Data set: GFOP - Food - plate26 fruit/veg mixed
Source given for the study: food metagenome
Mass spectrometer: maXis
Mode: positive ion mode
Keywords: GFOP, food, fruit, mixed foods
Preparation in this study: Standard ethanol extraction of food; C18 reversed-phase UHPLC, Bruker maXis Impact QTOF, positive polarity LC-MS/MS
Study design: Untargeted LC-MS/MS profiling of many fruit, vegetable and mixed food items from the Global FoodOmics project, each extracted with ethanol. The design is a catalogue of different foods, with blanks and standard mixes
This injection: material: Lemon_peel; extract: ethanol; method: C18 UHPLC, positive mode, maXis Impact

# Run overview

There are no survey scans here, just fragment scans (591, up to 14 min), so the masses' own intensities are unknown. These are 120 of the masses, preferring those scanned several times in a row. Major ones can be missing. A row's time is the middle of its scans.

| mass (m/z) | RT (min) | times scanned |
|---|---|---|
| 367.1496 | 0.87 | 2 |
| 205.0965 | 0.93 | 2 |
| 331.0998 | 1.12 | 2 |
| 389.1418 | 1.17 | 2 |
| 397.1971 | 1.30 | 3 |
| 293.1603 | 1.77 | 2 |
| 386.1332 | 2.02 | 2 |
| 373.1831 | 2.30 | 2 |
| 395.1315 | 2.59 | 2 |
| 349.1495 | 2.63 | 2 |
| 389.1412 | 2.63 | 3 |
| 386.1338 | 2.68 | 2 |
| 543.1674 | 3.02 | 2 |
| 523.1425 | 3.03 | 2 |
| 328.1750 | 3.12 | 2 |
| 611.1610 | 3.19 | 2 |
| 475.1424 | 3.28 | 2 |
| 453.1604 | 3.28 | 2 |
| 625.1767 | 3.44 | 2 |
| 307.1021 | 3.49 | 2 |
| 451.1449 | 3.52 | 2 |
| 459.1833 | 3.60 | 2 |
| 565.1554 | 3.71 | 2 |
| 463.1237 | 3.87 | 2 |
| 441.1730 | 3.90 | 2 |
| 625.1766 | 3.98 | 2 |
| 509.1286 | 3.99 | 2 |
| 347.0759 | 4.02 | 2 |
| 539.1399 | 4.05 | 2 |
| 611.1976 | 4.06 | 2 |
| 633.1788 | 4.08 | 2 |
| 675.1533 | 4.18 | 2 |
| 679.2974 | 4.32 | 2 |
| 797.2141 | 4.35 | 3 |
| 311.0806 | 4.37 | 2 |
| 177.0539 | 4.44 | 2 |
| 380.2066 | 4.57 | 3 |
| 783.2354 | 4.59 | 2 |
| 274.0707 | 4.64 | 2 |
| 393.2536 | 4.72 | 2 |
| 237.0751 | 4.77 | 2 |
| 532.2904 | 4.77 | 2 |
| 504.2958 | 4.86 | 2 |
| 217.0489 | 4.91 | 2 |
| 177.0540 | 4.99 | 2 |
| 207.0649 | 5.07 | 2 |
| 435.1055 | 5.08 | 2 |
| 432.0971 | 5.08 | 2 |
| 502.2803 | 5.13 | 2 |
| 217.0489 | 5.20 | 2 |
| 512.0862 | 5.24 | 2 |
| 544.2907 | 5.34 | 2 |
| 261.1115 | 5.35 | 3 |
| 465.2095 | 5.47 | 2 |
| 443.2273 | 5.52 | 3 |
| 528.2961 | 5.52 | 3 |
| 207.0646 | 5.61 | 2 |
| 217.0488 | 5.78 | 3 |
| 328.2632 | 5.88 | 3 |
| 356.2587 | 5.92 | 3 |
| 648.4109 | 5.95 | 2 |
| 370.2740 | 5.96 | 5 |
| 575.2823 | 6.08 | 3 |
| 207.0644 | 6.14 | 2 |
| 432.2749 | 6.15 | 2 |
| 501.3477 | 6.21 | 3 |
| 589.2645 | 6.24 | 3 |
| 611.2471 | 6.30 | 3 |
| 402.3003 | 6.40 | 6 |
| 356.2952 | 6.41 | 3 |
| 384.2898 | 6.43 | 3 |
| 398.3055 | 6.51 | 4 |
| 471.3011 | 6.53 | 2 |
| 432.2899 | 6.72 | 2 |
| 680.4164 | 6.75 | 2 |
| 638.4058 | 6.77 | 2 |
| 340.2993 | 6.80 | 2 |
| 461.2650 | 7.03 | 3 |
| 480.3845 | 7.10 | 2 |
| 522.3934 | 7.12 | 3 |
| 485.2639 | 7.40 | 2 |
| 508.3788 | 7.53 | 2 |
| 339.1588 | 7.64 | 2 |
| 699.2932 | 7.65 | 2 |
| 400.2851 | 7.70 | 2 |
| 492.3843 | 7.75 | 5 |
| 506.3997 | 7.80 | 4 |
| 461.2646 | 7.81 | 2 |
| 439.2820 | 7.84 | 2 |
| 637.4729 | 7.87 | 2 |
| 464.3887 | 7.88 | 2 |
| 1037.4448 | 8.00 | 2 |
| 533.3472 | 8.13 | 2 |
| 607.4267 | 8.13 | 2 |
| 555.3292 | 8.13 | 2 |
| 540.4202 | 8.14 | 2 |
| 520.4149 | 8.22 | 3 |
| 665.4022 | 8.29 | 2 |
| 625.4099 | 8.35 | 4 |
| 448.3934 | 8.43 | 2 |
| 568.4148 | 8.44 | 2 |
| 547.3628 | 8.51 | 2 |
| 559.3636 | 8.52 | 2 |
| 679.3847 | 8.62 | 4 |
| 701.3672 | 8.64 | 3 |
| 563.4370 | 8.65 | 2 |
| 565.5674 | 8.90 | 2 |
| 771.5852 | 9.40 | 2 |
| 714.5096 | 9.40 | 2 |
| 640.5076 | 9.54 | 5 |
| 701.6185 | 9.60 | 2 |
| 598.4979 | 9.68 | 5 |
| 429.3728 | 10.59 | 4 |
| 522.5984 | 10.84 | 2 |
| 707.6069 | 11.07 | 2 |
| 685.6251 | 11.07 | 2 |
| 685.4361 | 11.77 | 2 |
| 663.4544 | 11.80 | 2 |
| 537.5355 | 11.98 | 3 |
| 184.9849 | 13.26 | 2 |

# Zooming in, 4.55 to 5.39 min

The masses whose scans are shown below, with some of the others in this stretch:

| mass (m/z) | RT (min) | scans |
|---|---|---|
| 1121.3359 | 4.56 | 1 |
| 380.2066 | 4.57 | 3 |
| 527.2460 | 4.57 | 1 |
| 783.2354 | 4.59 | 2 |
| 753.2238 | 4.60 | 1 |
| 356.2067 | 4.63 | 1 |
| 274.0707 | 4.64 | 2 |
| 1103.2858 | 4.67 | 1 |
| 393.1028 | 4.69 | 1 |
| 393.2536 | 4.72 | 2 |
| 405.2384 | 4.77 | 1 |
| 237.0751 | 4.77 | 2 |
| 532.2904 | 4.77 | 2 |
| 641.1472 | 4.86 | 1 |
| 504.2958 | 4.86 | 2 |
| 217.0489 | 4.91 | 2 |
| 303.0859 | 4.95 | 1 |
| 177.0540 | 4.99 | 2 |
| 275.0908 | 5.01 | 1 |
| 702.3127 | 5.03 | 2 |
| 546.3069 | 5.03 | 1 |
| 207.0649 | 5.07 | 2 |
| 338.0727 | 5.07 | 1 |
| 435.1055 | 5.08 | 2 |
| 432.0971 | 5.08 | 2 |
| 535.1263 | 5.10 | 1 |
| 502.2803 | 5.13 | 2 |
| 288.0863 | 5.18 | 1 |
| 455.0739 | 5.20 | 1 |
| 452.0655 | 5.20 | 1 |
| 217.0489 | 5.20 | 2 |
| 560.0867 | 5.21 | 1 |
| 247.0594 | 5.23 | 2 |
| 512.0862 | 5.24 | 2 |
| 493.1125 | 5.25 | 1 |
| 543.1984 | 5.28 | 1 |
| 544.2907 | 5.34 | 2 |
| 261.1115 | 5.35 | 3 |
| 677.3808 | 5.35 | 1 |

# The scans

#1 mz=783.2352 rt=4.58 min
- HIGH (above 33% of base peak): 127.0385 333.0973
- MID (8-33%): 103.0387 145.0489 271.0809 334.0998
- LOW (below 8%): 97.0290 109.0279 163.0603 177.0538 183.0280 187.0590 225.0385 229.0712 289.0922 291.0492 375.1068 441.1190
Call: Best ion formula, uncertain: C35H43O20+.
Fragment ions:
97.0290 = C5H5O2+
103.0387 = C4H7O3+
109.0279 = C6H5O2+
127.0385 = C6H7O3+
145.0489 = C6H9O4+
163.0603 = C6H11O5+
177.0538 = C10H9O3+
183.0280 = C8H7O5+
187.0590 = C8H11O5+
225.0385 = C10H9O6+
229.0712 = C10H13O6+
271.0809 = C12H15O7+
289.0922 = C12H17O8+
291.0492 = C14H11O7+
333.0973 = C17H17O7+
375.1068 = C19H19O8+

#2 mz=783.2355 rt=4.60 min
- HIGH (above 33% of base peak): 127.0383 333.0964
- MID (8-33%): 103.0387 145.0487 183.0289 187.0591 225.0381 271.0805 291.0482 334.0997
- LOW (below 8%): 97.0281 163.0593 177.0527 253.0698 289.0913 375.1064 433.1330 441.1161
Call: Best ion formula, uncertain: C35H43O20+.
Fragment ions:
97.0281 = C5H5O2+
103.0387 = C4H7O3+
127.0383 = C6H7O3+
145.0487 = C6H9O4+
163.0593 = C6H11O5+
177.0527 = C10H9O3+
183.0289 = C8H7O5+
187.0591 = C8H11O5+
225.0381 = C10H9O6+
253.0698 = C12H13O6+
271.0805 = C12H15O7+
289.0913 = C12H17O8+
291.0482 = C14H11O7+
333.0964 = C17H17O7+
375.1064 = C19H19O8+
433.1330 = C18H25O12+
441.1161 = C23H21O9+

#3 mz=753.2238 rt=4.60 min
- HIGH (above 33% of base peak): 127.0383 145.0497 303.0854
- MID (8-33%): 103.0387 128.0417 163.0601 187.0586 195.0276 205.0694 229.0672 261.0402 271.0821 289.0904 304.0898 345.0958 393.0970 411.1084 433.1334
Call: Ion C34H41O19+, likely [M+H]+ of C34H40O19; structure open.
Fragment ions:
103.0387 = C4H7O3+
127.0383 = C6H7O3+
145.0497 = C6H9O4+
163.0601 = C6H11O5+
187.0586 = C8H11O5+
195.0276 = C9H7O5+
205.0694 = C8H13O6+
261.0402 = C13H9O6+
271.0821 = C12H15O7+
289.0904 = C12H17O8+
303.0854 = C16H15O6+
345.0958 = C18H17O7+
393.0970 = C22H17O7+
433.1334 = C18H25O12+

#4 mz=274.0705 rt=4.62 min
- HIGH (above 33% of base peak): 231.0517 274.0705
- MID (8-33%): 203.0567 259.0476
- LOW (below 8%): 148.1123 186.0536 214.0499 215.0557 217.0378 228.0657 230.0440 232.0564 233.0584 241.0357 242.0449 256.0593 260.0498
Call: Ion C14H12NO5+, likely [M+H]+ of C14H11NO5; structure open.
Fragment ions:
214.0499 = C12H8NO3+ (C2H4O2 lost)
228.0657 = C13H10NO3+ (CH2O2 lost)
230.0440 = C12H8NO4+ (C2H4O lost)
256.0593 = C14H10NO4+ (H2O lost)
274.0705 = C14H12NO5+ (precursor)

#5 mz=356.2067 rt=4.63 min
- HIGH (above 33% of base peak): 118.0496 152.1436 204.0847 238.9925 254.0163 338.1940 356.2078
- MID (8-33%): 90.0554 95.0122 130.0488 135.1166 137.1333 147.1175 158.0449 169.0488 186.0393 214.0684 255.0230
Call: Best ion formula, uncertain: C18H30NO6+.
Fragment ions:
90.0554 = C3H8NO2+
95.0122 = C5H3O2+
118.0496 = C4H8NO3+
130.0488 = C5H8NO3+
135.1166 = C10H15+
147.1175 = C11H15+
152.1436 = C10H18N+
158.0449 = C6H8NO4+ (C12H22O2 lost)
169.0488 = C8H9O4+ (C10H21NO2 lost)
186.0393 = C7H8NO5+ (C11H22O lost)
204.0847 = C8H14NO5+ (C10H16O lost)
338.1940 = C18H28NO5+ (H2O lost)
356.2078 = C18H30NO6+ (precursor)

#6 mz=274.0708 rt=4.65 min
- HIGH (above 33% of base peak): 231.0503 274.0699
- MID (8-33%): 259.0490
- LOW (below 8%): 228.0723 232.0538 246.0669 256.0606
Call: Ion C14H12NO5+, likely [M+H]+ of C14H11NO5; structure open. This scan alone may not settle the call.
Fragment ions:
256.0606 = C14H10NO4+ (H2O lost)
274.0699 = C14H12NO5+ (precursor)

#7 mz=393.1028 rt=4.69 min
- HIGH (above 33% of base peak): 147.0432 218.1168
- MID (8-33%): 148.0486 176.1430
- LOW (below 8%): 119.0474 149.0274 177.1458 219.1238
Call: The ion is C15H21O12+. This scan alone may not settle the call.
Fragment ions:
147.0432 = C9H7O2+

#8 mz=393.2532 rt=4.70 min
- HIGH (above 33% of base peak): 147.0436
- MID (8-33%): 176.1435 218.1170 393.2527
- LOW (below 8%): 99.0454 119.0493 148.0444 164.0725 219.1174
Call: Best ion formula, uncertain: C25H33N2O2+.
Fragment ions:
147.0436 = C9H7O2+
176.1435 = C12H18N+
218.1170 = C13H16NO2+ (C12H17N lost)
393.2527 = C25H33N2O2+ (precursor)

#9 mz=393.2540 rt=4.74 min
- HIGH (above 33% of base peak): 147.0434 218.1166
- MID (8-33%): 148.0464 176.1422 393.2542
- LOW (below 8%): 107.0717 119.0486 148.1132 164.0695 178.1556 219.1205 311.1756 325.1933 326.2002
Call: Best ion formula, uncertain: C25H33N2O2+.
Fragment ions:
147.0434 = C9H7O2+
176.1422 = C12H18N+
218.1166 = C13H16NO2+ (C12H17N lost)
393.2542 = C25H33N2O2+ (precursor)

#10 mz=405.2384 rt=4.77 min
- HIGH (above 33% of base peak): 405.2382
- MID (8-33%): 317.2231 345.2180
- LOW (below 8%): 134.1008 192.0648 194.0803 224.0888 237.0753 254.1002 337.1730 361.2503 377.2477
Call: Best ion formula, uncertain: C22H33N2O5+.
Fragment ions:
192.0648 = C10H10NO3+
194.0803 = C10H12NO3+
237.0753 = C12H13O5+ (C10H20N2 lost)
254.1002 = C12H16NO5+ (C10H17N lost)
317.2231 = C19H29N2O2+ (C3H4O3 lost)
337.1730 = C17H25N2O5+ (C5H8 lost)
345.2180 = C20H29N2O3+ (C2H4O2 lost)
405.2382 = C22H33N2O5+ (precursor)
Candidates for C22H32N2O5 [M+H]+, with the chance of each:
0.29 benzquinamide, CCN(CC)C(=O)C1CN2CCc3cc(OC)c(OC)cc3C2CC1OC(C)=O
0.71 none of these

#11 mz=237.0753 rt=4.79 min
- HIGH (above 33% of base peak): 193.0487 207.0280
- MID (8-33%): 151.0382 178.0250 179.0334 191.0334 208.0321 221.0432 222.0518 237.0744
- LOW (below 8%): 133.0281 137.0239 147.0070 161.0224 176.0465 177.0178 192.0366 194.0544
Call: The ion is C12H13O5+.
Fragment ions:
133.0281 = C8H5O2+ (C4H8O3 lost)
151.0382 = C8H7O3+ (C4H6O2 lost)
179.0334 = C9H7O4+ (C3H6O lost)
191.0334 = C10H7O4+ (C2H6O lost)
193.0487 = C10H9O4+ (C2H4O lost)
207.0280 = C10H7O5+ (C2H6 lost)
221.0432 = C11H9O5+ (CH4 lost)
237.0744 = C12H13O5+ (precursor)

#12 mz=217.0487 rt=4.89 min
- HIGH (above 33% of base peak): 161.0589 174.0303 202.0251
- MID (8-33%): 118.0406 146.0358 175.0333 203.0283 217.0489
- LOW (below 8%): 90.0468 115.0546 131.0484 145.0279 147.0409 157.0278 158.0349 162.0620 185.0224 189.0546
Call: [M+H]+ of C12H8O4; probably Bergapten, COc1c2ccoc2cc2oc(=O)ccc12 or a near isomer. Class: Coumarins and derivatives.
Fragment ions:
131.0484 = C9H7O+ (C3H2O3 lost)
145.0279 = C9H5O2+ (C3H4O2 lost)
161.0589 = C10H9O2+ (C2O2 lost)
189.0546 = C11H9O3+ (CO lost)
217.0489 = C12H9O4+ (precursor)
Candidates for C12H8O4 [M+H]+, with the chance of each:
0.29 Bergapten, COc1c2ccoc2cc2oc(=O)ccc12
0.06 methoxsalen, COc1c2occc2cc2ccc(=O)oc12
0.06 4-methoxyfuro[2,3-f]chromen-7-one, COc1cc2oc(=O)ccc2c2occc12
0.59 none of these

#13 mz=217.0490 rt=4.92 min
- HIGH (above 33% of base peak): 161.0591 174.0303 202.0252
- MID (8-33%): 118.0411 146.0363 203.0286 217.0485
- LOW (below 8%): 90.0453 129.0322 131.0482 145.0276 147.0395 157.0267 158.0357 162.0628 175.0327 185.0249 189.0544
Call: [M+H]+ of C12H8O4; probably Bergapten, COc1c2ccoc2cc2oc(=O)ccc12 or a near isomer.
Fragment ions:
145.0276 = C9H5O2+ (C3H4O2 lost)
161.0591 = C10H9O2+ (C2O2 lost)
189.0544 = C11H9O3+ (CO lost)
217.0485 = C12H9O4+ (precursor)
Candidates for C12H8O4 [M+H]+, with the chance of each:
0.28 Bergapten, COc1c2ccoc2cc2oc(=O)ccc12
0.06 methoxsalen, COc1c2occc2cc2ccc(=O)oc12
0.06 4-methoxyfuro[2,3-f]chromen-7-one, COc1cc2oc(=O)ccc2c2occc12
0.60 none of these

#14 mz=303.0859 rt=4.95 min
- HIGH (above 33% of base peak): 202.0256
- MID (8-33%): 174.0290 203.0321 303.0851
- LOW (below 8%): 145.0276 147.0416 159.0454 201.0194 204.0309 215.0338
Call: Ion C16H15O6+, likely [M+H]+ of C16H14O6; structure open. Class: Coumarins and derivatives.
Fragment ions:
203.0321 = C11H7O4+ (C5H8O2 lost)
303.0851 = C16H15O6+ (precursor)
Candidates for C16H14O6 [M+H]+, with the chance of each:
0.10 ethyl 2-(7-oxofuro[3,2-g]chromen-4-yl)oxypropanoate, CCOC(=O)C(C)Oc1c2ccoc2cc2oc(=O)ccc12
0.07 CC(C)(O)C(=O)COc1c2ccoc2cc2oc(=O)ccc12 (in silico)
0.04 methyl 2-(7-oxofuro[3,2-g]chromen-4-yl)oxybutanoate, CCC(Oc1c2ccoc2cc2oc(=O)ccc12)C(=O)OC
0.79 none of these

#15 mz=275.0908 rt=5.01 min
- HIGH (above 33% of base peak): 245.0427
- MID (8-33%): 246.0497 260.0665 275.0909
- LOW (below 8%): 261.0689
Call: Ion C15H15O5+, likely [M+H]+ of C15H14O5; structure open.
Fragment ions:
245.0427 = C13H9O5+ (C2H6 lost)
275.0909 = C15H15O5+ (precursor)
Candidates for C15H14O5 [M+H]+, with the chance of each:
0.10 6-hydroxy-5-methoxy-2,2-dimethylpyrano[3,2-g]chromen-8-one, COc1c2c(cc3oc(=O)cc(O)c13)OC(C)(C)C=C2
0.03 4,9-dimethoxy-6,7-dimethylfuro[3,2-g]chromen-5-one, COc1c2occc2c(OC)c2c(=O)c(C)c(C)oc12
0.87 none of these

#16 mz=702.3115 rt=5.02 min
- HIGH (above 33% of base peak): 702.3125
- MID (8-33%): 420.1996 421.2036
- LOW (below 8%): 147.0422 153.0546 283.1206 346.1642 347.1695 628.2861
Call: Ranked ion formulas (unconfirmed): C36H48NO13+, score 0.16.

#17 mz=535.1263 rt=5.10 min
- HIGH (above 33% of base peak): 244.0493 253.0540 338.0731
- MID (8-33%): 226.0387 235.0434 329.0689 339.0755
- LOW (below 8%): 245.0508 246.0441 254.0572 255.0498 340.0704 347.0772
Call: Ranked ion formulas (unconfirmed): C25H27O11S+, score 0.21.

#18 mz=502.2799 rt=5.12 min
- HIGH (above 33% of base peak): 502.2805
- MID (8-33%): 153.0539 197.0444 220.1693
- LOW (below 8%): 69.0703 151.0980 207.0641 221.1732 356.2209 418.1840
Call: Ranked ion formulas (unconfirmed): C28H40NO7+, score 0.57. If C28H40NO7+: peaks explained: 418.1840 C22H28NO7+, 356.2209 C22H30NO3+, 220.1693 C14H22NO+, 207.0641 C11H11O4+, 197.0444 C9H9O5+, 153.0539 C8H9O3+, 69.0703 C5H9+.

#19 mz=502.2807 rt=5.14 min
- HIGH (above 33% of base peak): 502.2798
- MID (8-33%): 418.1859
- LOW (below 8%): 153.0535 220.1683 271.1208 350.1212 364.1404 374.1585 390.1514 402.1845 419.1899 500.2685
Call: Ranked ion formulas (unconfirmed): C28H40NO7+, score 0.36.

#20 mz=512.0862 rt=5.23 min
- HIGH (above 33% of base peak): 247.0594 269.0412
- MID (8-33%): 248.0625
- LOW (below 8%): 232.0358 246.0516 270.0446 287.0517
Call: Ranked ion formulas (unconfirmed): C21H22NO12S+, score 0.16.

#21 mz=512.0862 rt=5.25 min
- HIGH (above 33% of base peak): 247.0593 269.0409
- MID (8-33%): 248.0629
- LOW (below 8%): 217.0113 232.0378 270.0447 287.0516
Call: Ranked ion formulas (unconfirmed): C21H22NO12S+, score 0.17.

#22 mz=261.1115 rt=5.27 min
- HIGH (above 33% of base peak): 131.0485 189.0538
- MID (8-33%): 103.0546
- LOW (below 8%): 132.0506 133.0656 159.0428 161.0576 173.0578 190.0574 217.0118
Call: Ion C15H17O4+, likely [M+H]+ of C15H16O4; structure open.
Fragment ions:
103.0546 = C8H7+ (C7H10O4 lost)
131.0485 = C9H7O+ (C6H10O3 lost)
159.0428 = C10H7O2+ (C5H10O2 lost)
189.0538 = C11H9O3+ (C4H8O lost)
Candidates, with the chance of each:
0.13 Meranzin, COc1ccc2ccc(=O)oc2c1CC(O)C(C)(C)O as [M+H-H2O]+
0.09 Isomeranzin, COc1ccc2ccc(=O)oc2c1CC(=O)C(C)C as [M+H]+
0.08 Meranzin, COc1ccc2ccc(=O)oc2c1CC1OC1(C)C as [M+H]+
0.70 none of these

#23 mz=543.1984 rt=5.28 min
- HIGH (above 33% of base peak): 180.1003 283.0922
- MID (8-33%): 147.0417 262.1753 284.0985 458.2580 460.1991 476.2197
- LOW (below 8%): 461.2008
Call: Elutes with scan 22, and together they fit one molecule, C15H16O4, as [M+H]+ there and [2M+Na]+ here. So this ion is probably C30H32NaO8+.

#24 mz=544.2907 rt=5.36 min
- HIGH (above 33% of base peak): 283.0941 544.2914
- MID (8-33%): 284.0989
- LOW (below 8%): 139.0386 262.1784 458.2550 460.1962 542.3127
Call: Ranked ion formulas (unconfirmed): C23H47NO11P+, score 0.12.

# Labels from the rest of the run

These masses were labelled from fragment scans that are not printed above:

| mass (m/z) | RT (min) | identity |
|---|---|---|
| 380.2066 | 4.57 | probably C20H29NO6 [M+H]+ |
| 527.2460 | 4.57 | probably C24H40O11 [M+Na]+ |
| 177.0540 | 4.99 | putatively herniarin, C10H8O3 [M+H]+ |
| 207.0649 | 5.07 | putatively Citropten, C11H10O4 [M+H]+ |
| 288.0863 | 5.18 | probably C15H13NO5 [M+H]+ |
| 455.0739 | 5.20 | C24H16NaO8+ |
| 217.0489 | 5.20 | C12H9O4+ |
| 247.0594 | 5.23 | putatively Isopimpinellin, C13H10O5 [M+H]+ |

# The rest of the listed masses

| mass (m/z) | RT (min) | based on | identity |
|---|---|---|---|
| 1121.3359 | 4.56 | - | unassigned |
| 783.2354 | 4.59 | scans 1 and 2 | tentatively C35H43O20+ |
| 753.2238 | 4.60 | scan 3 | probably C34H40O19 [M+H]+ |
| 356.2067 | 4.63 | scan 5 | tentatively C18H30NO6+ |
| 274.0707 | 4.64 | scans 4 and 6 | probably C14H11NO5 [M+H]+ |
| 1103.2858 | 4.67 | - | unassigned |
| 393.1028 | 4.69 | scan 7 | probably C15H21O12+ |
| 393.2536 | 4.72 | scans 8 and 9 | tentatively C25H33N2O2+ |
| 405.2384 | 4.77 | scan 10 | tentatively C22H33N2O5+ |
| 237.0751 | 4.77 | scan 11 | C12H13O5+ |
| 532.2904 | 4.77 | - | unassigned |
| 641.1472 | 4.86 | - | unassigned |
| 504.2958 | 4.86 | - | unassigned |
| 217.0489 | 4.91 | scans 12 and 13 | likely Bergapten or an isomer, C12H8O4 [M+H]+ |
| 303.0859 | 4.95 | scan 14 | probably C16H14O6 [M+H]+ |
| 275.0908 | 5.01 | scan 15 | probably C15H14O5 [M+H]+ |
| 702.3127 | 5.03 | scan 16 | unassigned |
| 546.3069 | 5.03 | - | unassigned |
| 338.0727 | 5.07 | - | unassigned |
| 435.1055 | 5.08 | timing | probably [2M+Na]+ of the molecule that gives 207.0649 (putatively Citropten) |
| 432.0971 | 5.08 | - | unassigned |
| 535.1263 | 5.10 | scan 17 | unassigned |
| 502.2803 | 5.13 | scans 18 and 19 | unassigned |
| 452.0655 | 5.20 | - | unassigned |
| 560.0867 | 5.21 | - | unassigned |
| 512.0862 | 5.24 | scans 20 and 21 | unassigned |
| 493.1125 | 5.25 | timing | probably [2M+H]+ of the molecule that gives 247.0594 (putatively Isopimpinellin) |
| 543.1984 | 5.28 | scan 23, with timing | probably [2M+Na]+ of the molecule that gives 261.1115 (C15H16O4) |
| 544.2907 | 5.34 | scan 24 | unassigned |
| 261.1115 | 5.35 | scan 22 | probably C15H16O4 [M+H]+ |
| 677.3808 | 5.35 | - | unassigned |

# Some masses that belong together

- At 5.07 min, 2 masses probably come from one molecule, putatively Citropten (C11H10O4): 207.0649 [M+H]+ and 435.1055 [2M+Na]+.
- At 5.23 min, 2 masses probably come from one molecule, putatively Isopimpinellin (C13H10O5): 247.0594 [M+H]+ and 493.1125 [2M+H]+.
- At 5.35 min, 2 masses probably come from one molecule, C15H16O4: 261.1115 [M+H]+ and 543.1984 [2M+Na]+.